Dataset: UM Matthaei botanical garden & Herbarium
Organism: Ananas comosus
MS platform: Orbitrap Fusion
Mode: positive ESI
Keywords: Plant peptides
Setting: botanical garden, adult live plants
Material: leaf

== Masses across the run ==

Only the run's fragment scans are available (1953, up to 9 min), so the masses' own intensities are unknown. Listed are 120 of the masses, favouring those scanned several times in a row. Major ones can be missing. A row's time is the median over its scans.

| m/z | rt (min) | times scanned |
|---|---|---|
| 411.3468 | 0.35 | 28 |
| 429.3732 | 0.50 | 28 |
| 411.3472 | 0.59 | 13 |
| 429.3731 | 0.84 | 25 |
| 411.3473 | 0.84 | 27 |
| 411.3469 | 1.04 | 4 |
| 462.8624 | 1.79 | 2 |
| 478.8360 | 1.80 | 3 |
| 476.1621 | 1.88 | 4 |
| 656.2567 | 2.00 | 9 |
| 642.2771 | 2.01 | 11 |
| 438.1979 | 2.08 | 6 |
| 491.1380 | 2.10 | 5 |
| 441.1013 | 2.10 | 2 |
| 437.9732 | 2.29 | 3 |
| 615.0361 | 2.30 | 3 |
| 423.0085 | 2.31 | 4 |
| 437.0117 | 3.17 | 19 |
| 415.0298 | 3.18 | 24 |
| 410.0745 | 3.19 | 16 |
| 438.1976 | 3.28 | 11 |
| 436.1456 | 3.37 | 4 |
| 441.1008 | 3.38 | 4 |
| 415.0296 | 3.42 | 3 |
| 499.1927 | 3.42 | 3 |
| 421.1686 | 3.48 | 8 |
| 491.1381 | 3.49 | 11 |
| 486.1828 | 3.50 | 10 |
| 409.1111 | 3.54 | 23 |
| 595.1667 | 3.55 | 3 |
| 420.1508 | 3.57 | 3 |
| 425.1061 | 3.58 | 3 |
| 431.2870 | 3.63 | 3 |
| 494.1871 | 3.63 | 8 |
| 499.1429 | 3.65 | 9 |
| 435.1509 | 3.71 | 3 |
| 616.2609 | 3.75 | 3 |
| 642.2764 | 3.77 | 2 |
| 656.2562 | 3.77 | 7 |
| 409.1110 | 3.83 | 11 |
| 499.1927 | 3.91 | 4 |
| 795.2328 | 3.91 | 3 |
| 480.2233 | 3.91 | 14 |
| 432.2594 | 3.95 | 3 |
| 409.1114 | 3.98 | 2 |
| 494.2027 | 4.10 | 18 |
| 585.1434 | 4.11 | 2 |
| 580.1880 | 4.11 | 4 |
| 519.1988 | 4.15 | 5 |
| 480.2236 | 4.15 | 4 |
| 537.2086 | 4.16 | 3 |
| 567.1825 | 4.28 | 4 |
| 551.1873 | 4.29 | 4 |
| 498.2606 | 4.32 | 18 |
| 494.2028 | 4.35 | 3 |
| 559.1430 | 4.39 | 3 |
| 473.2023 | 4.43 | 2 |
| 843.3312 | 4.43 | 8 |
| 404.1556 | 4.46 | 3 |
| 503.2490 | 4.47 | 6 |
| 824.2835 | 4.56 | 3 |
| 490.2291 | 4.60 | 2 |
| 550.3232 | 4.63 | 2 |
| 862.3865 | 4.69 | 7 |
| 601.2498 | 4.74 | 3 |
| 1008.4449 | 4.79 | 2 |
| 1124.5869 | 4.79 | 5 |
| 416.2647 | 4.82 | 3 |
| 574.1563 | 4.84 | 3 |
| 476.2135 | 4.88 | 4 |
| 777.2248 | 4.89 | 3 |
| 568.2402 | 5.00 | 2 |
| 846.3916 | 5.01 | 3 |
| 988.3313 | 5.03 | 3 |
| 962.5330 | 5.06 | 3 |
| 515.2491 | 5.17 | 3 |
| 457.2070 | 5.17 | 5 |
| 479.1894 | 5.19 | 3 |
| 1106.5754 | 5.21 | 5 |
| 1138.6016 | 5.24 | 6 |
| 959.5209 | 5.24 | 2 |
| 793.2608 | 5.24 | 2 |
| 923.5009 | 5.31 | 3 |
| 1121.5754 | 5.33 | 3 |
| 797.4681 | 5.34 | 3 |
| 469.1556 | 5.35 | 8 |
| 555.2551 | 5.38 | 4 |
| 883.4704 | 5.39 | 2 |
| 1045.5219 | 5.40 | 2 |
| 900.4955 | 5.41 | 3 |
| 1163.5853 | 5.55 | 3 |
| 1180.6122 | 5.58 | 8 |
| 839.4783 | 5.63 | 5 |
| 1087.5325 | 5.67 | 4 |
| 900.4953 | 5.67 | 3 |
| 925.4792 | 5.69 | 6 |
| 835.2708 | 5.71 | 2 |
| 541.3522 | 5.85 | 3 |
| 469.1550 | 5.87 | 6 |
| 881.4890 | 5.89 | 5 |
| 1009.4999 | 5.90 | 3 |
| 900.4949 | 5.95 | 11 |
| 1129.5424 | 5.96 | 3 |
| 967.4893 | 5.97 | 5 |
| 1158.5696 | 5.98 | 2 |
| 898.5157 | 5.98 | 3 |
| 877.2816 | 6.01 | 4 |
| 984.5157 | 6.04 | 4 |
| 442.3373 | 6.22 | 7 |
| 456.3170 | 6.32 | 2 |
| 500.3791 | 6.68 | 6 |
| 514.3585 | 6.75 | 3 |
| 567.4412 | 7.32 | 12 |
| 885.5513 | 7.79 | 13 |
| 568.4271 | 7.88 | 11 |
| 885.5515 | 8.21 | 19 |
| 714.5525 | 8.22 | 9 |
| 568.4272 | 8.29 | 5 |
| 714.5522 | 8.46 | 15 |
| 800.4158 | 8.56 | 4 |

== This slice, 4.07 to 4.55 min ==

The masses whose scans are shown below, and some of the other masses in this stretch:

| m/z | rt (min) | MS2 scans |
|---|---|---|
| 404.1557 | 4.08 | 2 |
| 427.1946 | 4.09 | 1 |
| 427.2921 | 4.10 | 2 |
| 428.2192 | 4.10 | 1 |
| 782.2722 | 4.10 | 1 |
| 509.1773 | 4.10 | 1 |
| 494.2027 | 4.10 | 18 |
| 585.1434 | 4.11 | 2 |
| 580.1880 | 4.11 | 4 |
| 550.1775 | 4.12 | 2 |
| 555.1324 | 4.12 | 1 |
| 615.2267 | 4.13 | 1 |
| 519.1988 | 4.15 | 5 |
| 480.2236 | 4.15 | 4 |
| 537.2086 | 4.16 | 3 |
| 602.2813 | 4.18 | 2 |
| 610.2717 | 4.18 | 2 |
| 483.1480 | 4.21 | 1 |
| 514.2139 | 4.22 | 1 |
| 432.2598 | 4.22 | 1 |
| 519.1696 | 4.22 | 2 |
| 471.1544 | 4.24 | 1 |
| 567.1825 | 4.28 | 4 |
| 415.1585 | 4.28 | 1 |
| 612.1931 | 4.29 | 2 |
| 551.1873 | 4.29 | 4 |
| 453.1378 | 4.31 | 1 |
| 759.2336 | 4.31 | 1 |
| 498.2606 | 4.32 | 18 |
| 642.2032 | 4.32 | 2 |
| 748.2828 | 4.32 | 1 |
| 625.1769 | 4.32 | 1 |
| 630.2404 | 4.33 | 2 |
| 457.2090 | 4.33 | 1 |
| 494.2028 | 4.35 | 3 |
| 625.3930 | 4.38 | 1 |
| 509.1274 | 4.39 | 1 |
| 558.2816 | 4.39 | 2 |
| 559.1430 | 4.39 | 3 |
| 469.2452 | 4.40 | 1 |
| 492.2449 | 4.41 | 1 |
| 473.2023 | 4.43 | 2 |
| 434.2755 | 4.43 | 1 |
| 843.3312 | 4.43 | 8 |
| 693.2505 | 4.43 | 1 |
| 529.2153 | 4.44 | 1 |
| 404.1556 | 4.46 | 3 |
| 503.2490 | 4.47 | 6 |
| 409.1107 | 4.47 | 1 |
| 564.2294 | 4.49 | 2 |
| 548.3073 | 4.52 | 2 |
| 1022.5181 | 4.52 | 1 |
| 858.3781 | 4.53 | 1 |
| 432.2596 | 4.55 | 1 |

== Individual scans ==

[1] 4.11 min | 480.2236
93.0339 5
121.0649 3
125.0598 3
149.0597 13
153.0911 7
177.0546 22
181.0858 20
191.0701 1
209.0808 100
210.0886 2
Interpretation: Likely formula C24H30O9 ([M+NH4]+, ion C24H34NO9+).
Annotated peaks:
- m/z 93.0339 C6H5O+
- m/z 149.0597 C9H9O2+
- m/z 153.0911 C9H13O2+
- m/z 177.0546 C10H9O3+
- m/z 181.0858 C10H13O3+
- m/z 209.0808 C11H13O4+

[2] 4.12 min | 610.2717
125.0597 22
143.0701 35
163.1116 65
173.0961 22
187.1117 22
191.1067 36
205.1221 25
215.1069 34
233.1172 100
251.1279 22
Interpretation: Likely formula C26H40O15 ([M+NH4]+, ion C26H44NO15+).
Annotated peaks:
- m/z 125.0597 C7H9O2+
- m/z 143.0701 C7H11O3+
- m/z 163.1116 C11H15O+
- m/z 173.0961 C12H13O+
- m/z 187.1117 C13H15O+
- m/z 191.1067 C12H15O2+
- m/z 205.1221 C13H17O2+
- m/z 215.1069 C14H15O2+
- m/z 233.1172 C14H17O3+
- m/z 251.1279 C14H19O4+

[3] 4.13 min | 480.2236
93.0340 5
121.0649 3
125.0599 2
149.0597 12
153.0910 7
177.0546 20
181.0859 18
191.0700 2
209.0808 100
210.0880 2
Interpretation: Likely formula C24H30O9 ([M+NH4]+, ion C24H34NO9+).
Annotated peaks:
- m/z 93.0340 C6H5O+
- m/z 149.0597 C9H9O2+
- m/z 153.0910 C9H13O2+
- m/z 177.0546 C10H9O3+
- m/z 181.0859 C10H13O3+
- m/z 209.0808 C11H13O4+

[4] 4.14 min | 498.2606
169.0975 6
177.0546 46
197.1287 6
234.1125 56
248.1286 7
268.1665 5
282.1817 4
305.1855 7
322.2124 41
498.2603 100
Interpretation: Di-feruloyl-spermidine, COc1cc(C=CC(=O)NCCCCNCCCNC(=O)C=Cc2ccc(O)c(OC)c2)ccc1O or a close isomer (C27H35N3O6, [M+H]+). Class: Phenols.
Chance of each structure for C27H35N3O6 [M+H]+:
- Di-feruloyl-spermidine, COc1cc(C=CC(=O)NCCCCNCCCNC(=O)C=Cc2ccc(O)c(OC)c2)ccc1O (40%)
- COc1cc(C=CC(=O)NCCCN(CCCCN)C(=O)C=Cc2ccc(O)c(OC)c2)ccc1O (14%)
- COc1cc(C=CC(=O)NCCCCN(CCCN)C(=O)C=Cc2ccc(O)c(OC)c2)ccc1O (10%)
- other (36%)
Annotated peaks:
- m/z 169.0975 C8H13N2O2+
- m/z 177.0546 C10H9O3+
- m/z 197.1287 C10H17N2O2+
- m/z 234.1125 C13H16NO3+
- m/z 248.1286 C14H18NO3+
- m/z 268.1665 C13H22N3O3+
- m/z 282.1817 C14H24N3O3+
- m/z 305.1855 C17H25N2O3+ (C10H11NO3 lost)
- m/z 322.2124 C17H28N3O3+ (C10H8O3 lost)
- m/z 498.2603 C27H36N3O6+ precursor

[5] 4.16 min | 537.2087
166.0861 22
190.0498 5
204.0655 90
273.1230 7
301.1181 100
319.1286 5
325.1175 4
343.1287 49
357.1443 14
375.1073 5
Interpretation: Likely formula C25H32N2O11 ([M+H]+, ion C25H33N2O11+).
Annotated peaks:
- m/z 166.0861 C9H12NO2+
- m/z 190.0498 C10H8NO3+
- m/z 204.0655 C11H10NO3+
- m/z 273.1230 C15H17N2O3+
- m/z 301.1181 C16H17N2O4+
- m/z 319.1286 C16H19N2O5+
- m/z 343.1287 C18H19N2O5+ (C7H14O6 lost)
- m/z 357.1443 C19H21N2O5+ (C6H12O6 lost)
- m/z 375.1073 C19H19O8+ (C6H14N2O3 lost)

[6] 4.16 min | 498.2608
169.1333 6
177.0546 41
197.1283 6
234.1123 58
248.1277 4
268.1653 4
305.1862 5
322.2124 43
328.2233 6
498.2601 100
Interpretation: Di-feruloyl-spermidine, COc1cc(C=CC(=O)NCCCCNCCCNC(=O)C=Cc2ccc(O)c(OC)c2)ccc1O or a close isomer (C27H35N3O6, [M+H]+). Class: Phenols.
Chance of each structure for C27H35N3O6 [M+H]+:
- Di-feruloyl-spermidine, COc1cc(C=CC(=O)NCCCCNCCCNC(=O)C=Cc2ccc(O)c(OC)c2)ccc1O (41%)
- COc1cc(C=CC(=O)NCCCN(CCCCN)C(=O)C=Cc2ccc(O)c(OC)c2)ccc1O (14%)
- COc1cc(C=CC(=O)NCCCCN(CCCN)C(=O)C=Cc2ccc(O)c(OC)c2)ccc1O (10%)
- other (35%)
Annotated peaks:
- m/z 169.1333 C9H17N2O+
- m/z 177.0546 C10H9O3+
- m/z 197.1283 C10H17N2O2+
- m/z 234.1123 C13H16NO3+
- m/z 248.1277 C14H18NO3+
- m/z 268.1653 C13H22N3O3+
- m/z 305.1862 C17H25N2O3+ (C10H11NO3 lost)
- m/z 322.2124 C17H28N3O3+ (C10H8O3 lost)
- m/z 328.2233 C16H30N3O4+ (C11H6O2 lost)
- m/z 498.2601 C27H36N3O6+ precursor

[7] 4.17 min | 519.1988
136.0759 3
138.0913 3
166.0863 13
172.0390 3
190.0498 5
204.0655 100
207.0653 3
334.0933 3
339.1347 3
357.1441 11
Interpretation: Formula candidates: C25H31N2O10+, score 0.12.

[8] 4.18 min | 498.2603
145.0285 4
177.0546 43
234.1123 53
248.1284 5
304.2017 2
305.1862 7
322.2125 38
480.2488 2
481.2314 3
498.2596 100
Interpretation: Level 3: C27H35N3O6 | [M+H]+ | Di-feruloyl-spermidine or isomer | c1(OC)cc(C=CC(=O)NCCCNCCCCNC(=O)C=Cc2ccc(O)c(OC)c2)ccc1O. Belongs to Benzenoids > Phenols.
Annotated peaks:
- m/z 145.0285 C9H5O2+
- m/z 177.0546 C10H9O3+
- m/z 234.1123 C13H16NO3+
- m/z 305.1862 C17H25N2O3+ (C10H11NO3 lost)
- m/z 322.2125 C17H28N3O3+ (C10H8O3 lost)
- m/z 498.2596 C27H36N3O6+ precursor

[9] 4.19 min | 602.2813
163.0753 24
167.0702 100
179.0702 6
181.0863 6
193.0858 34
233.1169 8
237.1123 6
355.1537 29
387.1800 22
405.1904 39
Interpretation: [M+NH4]+ of C28H40O13; a weak lead is COc1cc(CC(CO)C(COC2OC(CO)C(O)C(O)C2O)Cc2cc(OC)c(O)c(OC)c2)cc(OC)c1O or something close to it. Class: Lignan glycosides.
Chance of each structure for C28H40O13 [M+NH4]+:
- COc1cc(CC(CO)C(COC2OC(CO)C(O)C(O)C2O)Cc2cc(OC)c(O)c(OC)c2)cc(OC)c1O (23%)
- COCC(Cc1cc(OC)c(O)c(OC)c1)C(COC1OC(CO)C(O)C(O)C1O)Cc1cc(O)c(O)c(OC)c1 (4%)
- COc1cc(CC(CO)C(CO)Cc2cc(OC)c(OC3OC(CO)C(O)C(O)C3O)c(OC)c2)cc(OC)c1O (3%)
- other (70%)
Annotated peaks:
- m/z 163.0753 C10H11O2+
- m/z 167.0702 C9H11O3+
- m/z 179.0702 C10H11O3+
- m/z 181.0863 C10H13O3+
- m/z 193.0858 C11H13O3+
- m/z 233.1169 C14H17O3+
- m/z 237.1123 C13H17O4+
- m/z 405.1904 C22H29O7+ (C6H15NO6 lost)

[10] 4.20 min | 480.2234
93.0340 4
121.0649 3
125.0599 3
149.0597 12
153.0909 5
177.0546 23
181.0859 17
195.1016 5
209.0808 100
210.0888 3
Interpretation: Likely formula C24H30O9 ([M+NH4]+, ion C24H34NO9+).
Annotated peaks:
- m/z 93.0340 C6H5O+
- m/z 149.0597 C9H9O2+
- m/z 153.0909 C9H13O2+
- m/z 177.0546 C10H9O3+
- m/z 181.0859 C10H13O3+
- m/z 195.1016 C11H15O3+
- m/z 209.0808 C11H13O4+

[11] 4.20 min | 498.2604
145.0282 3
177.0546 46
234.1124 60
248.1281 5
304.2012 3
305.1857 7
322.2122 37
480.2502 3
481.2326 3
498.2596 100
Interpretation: Level 3: C27H35N3O6 | [M+H]+ | Di-feruloyl-spermidine or isomer | COc1cc(C=CC(=O)NCCCCNCCCNC(=O)C=Cc2ccc(O)c(OC)c2)ccc1O. Belongs to Phenols.
Annotated peaks:
- m/z 145.0282 C9H5O2+
- m/z 177.0546 C10H9O3+
- m/z 234.1124 C13H16NO3+
- m/z 305.1857 C17H25N2O3+ (C10H11NO3 lost)
- m/z 322.2122 C17H28N3O3+ (C10H8O3 lost)
- m/z 498.2596 C27H36N3O6+ precursor

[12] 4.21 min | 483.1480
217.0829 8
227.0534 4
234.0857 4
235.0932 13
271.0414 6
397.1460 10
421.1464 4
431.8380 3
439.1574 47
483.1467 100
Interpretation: Likely formula C20H28O12 ([M+Na]+, ion C20H28NaO12+).
Chance of each structure for C20H28O12 [M+Na]+:
- COc1cc(CCCO)cc(OC)c1OC1OC(COC(=O)CC(=O)O)C(O)C(O)C1O (in silico) (15%)
- other (85%)
Annotated peaks:
- m/z 217.0829 C11H14NaO3+
- m/z 227.0534 C8H12NaO6+
- m/z 235.0932 C11H16NaO4+
- m/z 271.0414 C9H12NaO8+
- m/z 397.1460 C17H26NaO9+ (C3H2O3 lost)
- m/z 421.1464 C19H26NaO9+ (CH2O3 lost)
- m/z 439.1574 C19H28NaO10+ (CO2 lost)
- m/z 483.1467 C20H28NaO12+ precursor

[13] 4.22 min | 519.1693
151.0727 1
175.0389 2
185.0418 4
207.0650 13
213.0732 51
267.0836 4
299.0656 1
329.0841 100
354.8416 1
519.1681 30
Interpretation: Likely formula C20H32O14 ([M+Na]+, ion C20H32NaO14+). Class: Saccharolipids.
Annotated peaks:
- m/z 207.0650 C11H11O4+
- m/z 213.0732 C8H14NaO5+
- m/z 329.0841 C12H18NaO9+ (C8H14O5 lost)
- m/z 519.1681 C20H32NaO14+ precursor

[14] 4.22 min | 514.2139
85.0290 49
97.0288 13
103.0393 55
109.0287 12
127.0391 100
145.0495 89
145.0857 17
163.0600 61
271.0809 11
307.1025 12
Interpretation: Appears at about the same time as scan 13, and the two masses fit one molecule, C20H32O14, as [M+Na]+ there and [M+NH4]+ here. The ion is then C20H36NO14+.
Annotated peaks:
- m/z 85.0290 C4H5O2+
- m/z 97.0288 C5H5O2+
- m/z 103.0393 C4H7O3+
- m/z 109.0287 C6H5O2+
- m/z 145.0495 C6H9O4+
- m/z 145.0857 C7H13O3+
- m/z 163.0600 C6H11O5+
- m/z 271.0809 C12H15O7+
- m/z 307.1025 C12H19O9+

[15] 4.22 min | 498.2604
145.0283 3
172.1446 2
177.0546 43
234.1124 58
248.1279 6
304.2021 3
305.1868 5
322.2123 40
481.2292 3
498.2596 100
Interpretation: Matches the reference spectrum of Di-feruloyl-spermidine. Formula C27H35N3O6, ion [M+H]+, structure COc1cc(C=CC(=O)NCCCCNCCCNC(=O)C=Cc2ccc(O)c(OC)c2)ccc1O. (Phenols).
Annotated peaks:
- m/z 145.0283 C9H5O2+
- m/z 177.0546 C10H9O3+ feruloyl acylium
- m/z 234.1124 C13H16NO3+
- m/z 305.1868 C17H25N2O3+ (C10H11NO3 lost)
- m/z 322.2123 C17H28N3O3+ (C10H8O3 lost)
- m/z 498.2596 C27H36N3O6+ precursor

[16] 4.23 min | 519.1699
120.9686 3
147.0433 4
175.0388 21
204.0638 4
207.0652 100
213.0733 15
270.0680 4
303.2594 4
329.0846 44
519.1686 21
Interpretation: Likely formula C20H32O14 ([M+Na]+, ion C20H32NaO14+). Another ion of the same compound would help confirm this.
Annotated peaks:
- m/z 175.0388 C10H7O3+
- m/z 207.0652 C11H11O4+
- m/z 213.0733 C8H14NaO5+
- m/z 329.0846 C12H18NaO9+ (C8H14O5 lost)
- m/z 519.1686 C20H32NaO14+ precursor

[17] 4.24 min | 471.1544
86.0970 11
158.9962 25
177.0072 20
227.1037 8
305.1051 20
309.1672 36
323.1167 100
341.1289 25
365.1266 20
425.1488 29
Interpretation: Formula candidates: C19H27N4O8S+, score 0.12. Losses from the precursor: CH2O2 to 425.1488. Small ions: 86.0970 C5H12N+.

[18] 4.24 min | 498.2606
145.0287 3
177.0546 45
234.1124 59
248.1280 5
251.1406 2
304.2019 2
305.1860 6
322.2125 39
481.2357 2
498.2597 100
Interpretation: [M+H]+, C27H35N3O6, COc1cc(C=CC(=O)NCCCCNCCCNC(=O)C=Cc2ccc(O)c(OC)c2)ccc1O, Di-feruloyl-spermidine [level 2]. Belongs to Phenols.
Annotated peaks:
- m/z 145.0287 C9H5O2+
- m/z 177.0546 C10H9O3+ feruloyl acylium
- m/z 234.1124 C13H16NO3+
- m/z 305.1860 C17H25N2O3+ (C10H11NO3 lost)
- m/z 322.2125 C17H28N3O3+ (C10H8O3 lost)
- m/z 498.2597 C27H36N3O6+ precursor

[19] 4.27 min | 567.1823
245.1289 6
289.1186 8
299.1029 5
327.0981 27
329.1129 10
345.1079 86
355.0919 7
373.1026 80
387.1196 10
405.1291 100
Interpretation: Formula candidates: C25H31N2O13+, score 0.75. Top candidate: [M+H]+ of C25H30N2O13. Assuming C25H31N2O13+: assigned product ions: 405.1291 C19H21N2O8+, 387.1196 C19H19N2O7+, 373.1026 C18H17N2O7+, 355.0919 C18H15N2O6+, 345.1079 C17H17N2O6+, 329.1129 C17H17N2O5+, 327.0981 C17H15N2O5+, 299.1029 C16H15N2O4+, 289.1186 C15H17N2O4+, 245.1289 C14H17N2O2+. Losses from the precursor: C6H10O5 to 405.1291, C6H12O6 to 387.1196.

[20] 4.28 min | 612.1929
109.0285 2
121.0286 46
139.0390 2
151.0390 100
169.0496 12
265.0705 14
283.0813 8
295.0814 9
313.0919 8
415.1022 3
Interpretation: Likely COc1cc2ccc1OC1OC(COC(=O)c3ccc(cc3)OC3OC(COC2=O)C(O)C(O)C3O)C(O)C(O)C1O or a close isomer (C27H30O15, [M+NH4]+). Class: Tannins.
Annotated peaks:
- m/z 121.0286 C7H5O2+
- m/z 151.0390 C8H7O3+
- m/z 169.0496 C8H9O4+
- m/z 265.0705 C13H13O6+
- m/z 283.0813 C13H15O7+
- m/z 295.0814 C14H15O7+
- m/z 313.0919 C14H17O8+

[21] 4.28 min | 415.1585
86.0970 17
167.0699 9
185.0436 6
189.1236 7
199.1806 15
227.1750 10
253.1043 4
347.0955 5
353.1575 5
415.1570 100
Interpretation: Losses from the precursor: C5H8 to 347.0955. Small ions: 86.0970 C5H12N+.

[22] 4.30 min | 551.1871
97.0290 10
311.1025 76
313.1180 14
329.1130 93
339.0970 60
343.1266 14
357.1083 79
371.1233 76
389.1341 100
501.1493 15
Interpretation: Best ion formula, uncertain: C25H31N2O12+. Another ion of the same compound would help confirm this.
Annotated peaks:
- m/z 97.0290 C5H5O2+
- m/z 311.1025 C17H15N2O4+
- m/z 313.1180 C17H17N2O4+
- m/z 329.1130 C17H17N2O5+
- m/z 339.0970 C18H15N2O5+
- m/z 343.1266 C15H21NO8+•
- m/z 357.1083 C18H17N2O6+ (C7H14O6 lost)
- m/z 371.1233 C19H19N2O6+ (C6H12O6 lost)
- m/z 389.1341 C19H21N2O7+ (C6H10O5 lost)
- m/z 501.1493 C24H25N2O10+

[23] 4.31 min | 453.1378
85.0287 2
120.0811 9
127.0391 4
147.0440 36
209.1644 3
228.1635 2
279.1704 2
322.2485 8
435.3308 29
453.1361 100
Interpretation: Small ions: 120.0811 C8H10N+, 85.0287 C4H5O2+.

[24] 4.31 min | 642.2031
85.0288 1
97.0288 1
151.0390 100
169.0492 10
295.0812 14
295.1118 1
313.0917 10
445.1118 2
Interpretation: Likely formula C28H32O16 ([M+NH4]+, ion C28H36NO16+).
Chance of each structure for C28H32O16 [M+NH4]+:
- COc1cc2ccc1OC1OC(COC(=O)c3ccc(c(OC)c3)OC3OC(COC2=O)C(O)C(O)C3O)C(O)C(O)C1O (37%)
- other (63%)
Annotated peaks:
- m/z 151.0390 C8H7O3+
- m/z 169.0492 C8H9O4+
- m/z 295.0812 C14H15O7+
- m/z 313.0917 C14H17O8+

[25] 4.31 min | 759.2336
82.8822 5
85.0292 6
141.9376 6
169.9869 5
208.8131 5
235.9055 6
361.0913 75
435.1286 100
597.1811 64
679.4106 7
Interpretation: Likely formula C33H42O20 ([M+H]+, ion C33H43O20+).
Annotated peaks:
- m/z 85.0292 C4H5O2+
- m/z 361.0913 C18H17O8+
- m/z 435.1286 C21H23O10+
- m/z 597.1811 C27H33O15+ (C6H10O5 lost)

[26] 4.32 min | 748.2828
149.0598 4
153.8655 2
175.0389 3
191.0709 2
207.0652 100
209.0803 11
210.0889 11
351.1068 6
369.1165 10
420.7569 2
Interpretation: Formula candidates: C36H46NO16+, score 0.30.

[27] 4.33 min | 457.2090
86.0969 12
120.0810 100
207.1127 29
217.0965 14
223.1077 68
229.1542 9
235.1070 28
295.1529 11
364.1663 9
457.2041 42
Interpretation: Likely formula C23H28N4O6 ([M+H]+, ion C23H29N4O6+). Class: Polypeptides.
Chance of each structure for C23H28N4O6 [M+H]+:
- NC(Cc1ccccc1)C(=O)NC(CO)C(=O)NC(Cc1ccccc1)C(=O)NCC(=O)O (in silico) (20%)
- other (80%)
Annotated peaks:
- m/z 86.0969 C5H12N+
- m/z 120.0810 C8H10N+
- m/z 207.1127 C11H15N2O2+
- m/z 217.0965 C12H13N2O2+
- m/z 223.1077 C11H15N2O3+
- m/z 229.1542 C11H21N2O3+
- m/z 235.1070 C12H15N2O3+
- m/z 364.1663 C21H22N3O3+ (C2H7NO3 lost)
- m/z 457.2041 C23H29N4O6+ precursor

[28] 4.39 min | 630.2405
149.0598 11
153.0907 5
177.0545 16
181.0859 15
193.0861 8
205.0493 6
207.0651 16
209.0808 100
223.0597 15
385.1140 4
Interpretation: Likely formula C28H36O15 ([M+NH4]+, ion C28H40NO15+).
Annotated peaks:
- m/z 149.0598 C9H9O2+
- m/z 153.0907 C9H13O2+
- m/z 177.0545 C10H9O3+
- m/z 181.0859 C10H13O3+
- m/z 193.0861 C11H13O3+
- m/z 205.0493 C11H9O4+
- m/z 207.0651 C11H11O4+
- m/z 209.0808 C11H13O4+
- m/z 223.0597 C11H11O5+
- m/z 385.1140 C17H21O10+

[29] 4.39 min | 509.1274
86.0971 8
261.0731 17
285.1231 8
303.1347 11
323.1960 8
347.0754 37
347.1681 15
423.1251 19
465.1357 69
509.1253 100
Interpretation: Losses from the precursor: C6H10O5 to 347.0754. Small ions: 86.0971 C5H12N+.

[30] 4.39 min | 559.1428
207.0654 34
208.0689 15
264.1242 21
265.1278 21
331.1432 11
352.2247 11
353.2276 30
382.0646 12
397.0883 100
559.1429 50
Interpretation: Best ion formula, uncertain: C25H28NaO13+.
Annotated peaks:
- m/z 207.0654 C11H11O4+
- m/z 265.1278 C11H21O7+
- m/z 382.0646 C18H15NaO8+•
- m/z 397.0883 C19H18NaO8+ (C6H10O5 lost)
- m/z 559.1429 C25H28NaO13+ precursor

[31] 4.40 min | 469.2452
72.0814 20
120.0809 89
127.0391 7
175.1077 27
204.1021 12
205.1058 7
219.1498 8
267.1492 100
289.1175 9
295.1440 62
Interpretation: Likely formula C25H32N4O5 ([M+H]+, ion C25H33N4O5+).
Chance of each structure for C25H32N4O5 [M+H]+:
- CC(C)C(NC(=O)CNC(=O)C(Cc1ccccc1)NC(=O)C(N)Cc1ccccc1)C(=O)O (in silico) (6%)
- CC(C)C(NC(=O)C(Cc1ccccc1)NC(=O)C(N)Cc1ccccc1)C(=O)NCC(=O)O (in silico) (5%)
- other (89%)
Annotated peaks:
- m/z 72.0814 C4H10N+
- m/z 120.0809 C8H10N+
- m/z 175.1077 C7H15N2O3+
- m/z 204.1021 C12H14NO2+
- m/z 219.1498 C13H19N2O+
- m/z 267.1492 C17H19N2O+
- m/z 289.1175 C15H17N2O4+ (C10H16N2O lost)
- m/z 295.1440 C18H19N2O2+ (C7H14N2O3 lost)

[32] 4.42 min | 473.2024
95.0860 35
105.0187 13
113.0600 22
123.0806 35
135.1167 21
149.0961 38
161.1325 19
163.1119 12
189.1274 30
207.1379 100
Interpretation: Likely formula C22H32O11 ([M+H]+, ion C22H33O11+).
Annotated peaks:
- m/z 95.0860 C7H11+
- m/z 105.0187 C3H5O4+
- m/z 113.0600 C6H9O2+
- m/z 123.0806 C8H11O+
- m/z 135.1167 C10H15+
- m/z 149.0961 C10H13O+
- m/z 161.1325 C12H17+
- m/z 163.1119 C11H15O+
- m/z 189.1274 C13H17O+
- m/z 207.1379 C13H19O2+

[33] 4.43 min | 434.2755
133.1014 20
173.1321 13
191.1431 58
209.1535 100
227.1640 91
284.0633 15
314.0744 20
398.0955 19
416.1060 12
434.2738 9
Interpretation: Likely formula C21H36O8 ([M+NH4]+, ion C21H40NO8+).
Annotated peaks:
- m/z 133.1014 C10H13+
- m/z 173.1321 C13H17+
- m/z 191.1431 C13H19O+
- m/z 209.1535 C13H21O2+
- m/z 227.1640 C13H23O3+
- m/z 434.2738 C21H40NO8+ precursor

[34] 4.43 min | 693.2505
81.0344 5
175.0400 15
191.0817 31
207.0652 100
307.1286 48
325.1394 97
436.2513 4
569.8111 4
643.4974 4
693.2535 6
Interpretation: Best ion formula, uncertain: C32H41N2O15+.
Annotated peaks:
- m/z 81.0344 C5H5O+
- m/z 175.0400 C10H7O3+
- m/z 191.0817 C10H11N2O2+
- m/z 207.0652 C11H11O4+
- m/z 307.1286 C15H19N2O5+
- m/z 325.1394 C15H21N2O6+
- m/z 693.2535 C32H41N2O15+ precursor

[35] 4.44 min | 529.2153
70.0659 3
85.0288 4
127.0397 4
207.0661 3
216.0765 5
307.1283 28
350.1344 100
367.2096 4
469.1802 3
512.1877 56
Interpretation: Likely formula C22H29N3O11 ([M+NH4]+, ion C22H33N4O11+).
Annotated peaks:
- m/z 85.0288 C4H5O2+
- m/z 216.0765 C11H10N3O2+
- m/z 307.1283 C15H19N2O5+
- m/z 350.1344 C16H20N3O6+ (C6H13NO5 lost)
- m/z 512.1877 C22H30N3O11+ (NH3 lost)

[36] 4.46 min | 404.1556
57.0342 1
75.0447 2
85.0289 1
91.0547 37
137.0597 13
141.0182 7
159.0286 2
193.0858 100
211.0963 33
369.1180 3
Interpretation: Likely formula C17H22O10 ([M+NH4]+, ion C17H26NO10+). Class: Organooxygen compounds.
Chance of each structure for C17H22O10 [M+NH4]+:
- O=C(Cc1ccccc1)OCC(CO)OC1OC(C(=O)O)C(O)C(O)C1O (in silico) (7%)
- O=C(Cc1ccccc1)OCC(O)COC1OC(C(=O)O)C(O)C(O)C1O (in silico) (4%)
- other (89%)
Annotated peaks:
- m/z 91.0547 C7H7+
- m/z 137.0597 C8H9O2+
- m/z 141.0182 C6H5O4+
- m/z 193.0858 C11H13O3+
- m/z 211.0963 C11H15O4+ (C6H11NO6 lost)

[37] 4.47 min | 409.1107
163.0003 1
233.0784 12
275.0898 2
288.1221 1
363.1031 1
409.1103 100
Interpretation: Comes out with scan 36, and the two masses fit one molecule, C17H22O10, as [M+NH4]+ there and [M+Na]+ here. So this ion is probably C17H22NaO10+.
Annotated peaks:
- m/z 163.0003 C6H4NaO4+
- m/z 233.0784 C11H14NaO4+ (C6H8O6 lost)
- m/z 275.0898 C13H16NaO5+ (C4H6O5 lost)
- m/z 288.1221 C13H20O7+•
- m/z 409.1103 C17H22NaO10+ precursor

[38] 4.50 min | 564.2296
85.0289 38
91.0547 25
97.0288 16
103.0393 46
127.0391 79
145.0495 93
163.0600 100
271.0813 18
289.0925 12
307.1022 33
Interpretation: Likely formula C24H34O14 ([M+NH4]+, ion C24H38NO14+).
Annotated peaks:
- m/z 85.0289 C4H5O2+
- m/z 91.0547 C7H7+
- m/z 97.0288 C5H5O2+
- m/z 103.0393 C4H7O3+
- m/z 145.0495 C6H9O4+
- m/z 163.0600 C6H11O5+
- m/z 271.0813 C12H15O7+
- m/z 289.0925 C12H17O8+
- m/z 307.1022 C12H19O9+

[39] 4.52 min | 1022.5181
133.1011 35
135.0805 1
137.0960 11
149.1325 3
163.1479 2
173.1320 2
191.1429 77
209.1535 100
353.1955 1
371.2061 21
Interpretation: Best ion formula, uncertain: C48H80NO22+.
Annotated peaks:
- m/z 133.1011 C10H13+
- m/z 137.0960 C9H13O+
- m/z 191.1429 C13H19O+
- m/z 209.1535 C13H21O2+
- m/z 371.2061 C19H31O7+

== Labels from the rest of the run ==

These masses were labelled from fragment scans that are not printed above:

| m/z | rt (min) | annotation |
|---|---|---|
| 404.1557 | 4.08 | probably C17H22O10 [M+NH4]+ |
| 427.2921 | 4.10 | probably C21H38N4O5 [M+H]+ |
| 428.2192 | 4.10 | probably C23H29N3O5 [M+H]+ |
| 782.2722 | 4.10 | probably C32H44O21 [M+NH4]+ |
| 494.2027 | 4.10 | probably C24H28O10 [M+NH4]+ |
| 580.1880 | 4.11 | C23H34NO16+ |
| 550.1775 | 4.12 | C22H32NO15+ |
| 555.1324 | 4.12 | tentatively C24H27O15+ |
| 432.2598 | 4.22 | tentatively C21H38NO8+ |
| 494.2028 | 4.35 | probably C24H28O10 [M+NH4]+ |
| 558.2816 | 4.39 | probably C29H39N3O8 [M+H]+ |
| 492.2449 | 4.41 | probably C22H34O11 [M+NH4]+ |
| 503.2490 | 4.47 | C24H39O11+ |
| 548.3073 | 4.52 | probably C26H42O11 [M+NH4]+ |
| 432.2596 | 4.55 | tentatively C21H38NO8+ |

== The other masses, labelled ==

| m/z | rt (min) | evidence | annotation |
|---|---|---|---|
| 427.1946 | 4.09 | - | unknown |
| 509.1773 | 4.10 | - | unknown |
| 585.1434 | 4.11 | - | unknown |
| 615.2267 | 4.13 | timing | probably [M+Na]+ of the molecule that gives 610.2717 (C26H40O15) |
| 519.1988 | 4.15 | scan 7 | unknown |
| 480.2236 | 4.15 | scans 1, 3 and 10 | probably C24H30O9 [M+NH4]+ |
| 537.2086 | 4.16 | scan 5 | probably C25H32N2O11 [M+H]+ |
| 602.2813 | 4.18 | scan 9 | tentatively COc1cc(CC(CO)C(COC2OC(CO)C(O)C(O)C2O)Cc2cc(OC)c(O)c(OC)c2)cc(OC)c1O or an isomer, C28H40O13 [M+NH4]+ |
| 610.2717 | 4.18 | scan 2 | probably C26H40O15 [M+NH4]+ |
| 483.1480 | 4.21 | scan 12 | probably C20H28O12 [M+Na]+ |
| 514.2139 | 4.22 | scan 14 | probably C20H32O14 [M+NH4]+ |
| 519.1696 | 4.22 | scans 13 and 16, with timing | probably [M+Na]+ of the molecule that gives 514.2139 (C20H32O14) |
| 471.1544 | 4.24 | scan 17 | unknown |
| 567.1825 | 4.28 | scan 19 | unknown |
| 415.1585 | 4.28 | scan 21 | unknown |
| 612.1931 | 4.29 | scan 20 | likely COc1cc2ccc1OC1OC(COC(=O)c3ccc(cc3)OC3OC(COC2=O)C(O)C(O)C3O)C(O)C(O)C1O or an isomer, C27H30O15 [M+NH4]+ |
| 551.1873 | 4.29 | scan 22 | tentatively C25H31N2O12+ |
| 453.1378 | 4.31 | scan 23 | unknown |
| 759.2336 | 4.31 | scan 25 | probably C33H42O20 [M+H]+ |
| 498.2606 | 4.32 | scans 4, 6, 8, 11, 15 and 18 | Di-feruloyl-spermidine or an isomer, C27H35N3O6 [M+H]+ |
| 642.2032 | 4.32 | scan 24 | probably C28H32O16 [M+NH4]+ |
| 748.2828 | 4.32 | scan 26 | unknown |
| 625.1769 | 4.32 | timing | probably [M+H]+ of the molecule that gives 642.2032 (C28H32O16) |
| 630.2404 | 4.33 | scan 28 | probably C28H36O15 [M+NH4]+ |
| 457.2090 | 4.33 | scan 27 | probably C23H28N4O6 [M+H]+ |
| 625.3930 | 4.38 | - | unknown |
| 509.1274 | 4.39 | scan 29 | unknown |
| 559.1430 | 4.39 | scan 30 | tentatively C25H28NaO13+ |
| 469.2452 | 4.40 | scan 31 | probably C25H32N4O5 [M+H]+ |
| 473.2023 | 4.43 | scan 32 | probably C22H32O11 [M+H]+ |
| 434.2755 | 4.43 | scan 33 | probably C21H36O8 [M+NH4]+ |
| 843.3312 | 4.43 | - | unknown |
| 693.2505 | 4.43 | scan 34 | tentatively C32H41N2O15+ |
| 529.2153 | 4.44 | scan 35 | probably C22H29N3O11 [M+NH4]+ |
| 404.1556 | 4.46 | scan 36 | probably C17H22O10 [M+NH4]+ |
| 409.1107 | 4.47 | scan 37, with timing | probably [M+Na]+ of the molecule that gives 404.1556 (C17H22O10) |
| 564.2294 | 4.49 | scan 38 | probably C24H34O14 [M+NH4]+ |
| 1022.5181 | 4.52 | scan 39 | tentatively C48H80NO22+ |
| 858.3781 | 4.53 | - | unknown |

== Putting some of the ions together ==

- At 4.18 min, 2 masses probably come from one molecule, C26H40O15: 610.2717 [M+NH4]+ and 615.2267 [M+Na]+.
- At 4.22 min, 2 masses probably come from one molecule, C20H32O14: 514.2139 [M+NH4]+ and 519.1696 [M+Na]+.
- At 4.32 min, 2 masses probably come from one molecule, C28H32O16: 642.2032 [M+NH4]+ and 625.1769 [M+H]+.
- At 4.46 min, 2 masses probably come from one molecule, C17H22O10: 404.1556 [M+NH4]+ and 409.1107 [M+Na]+.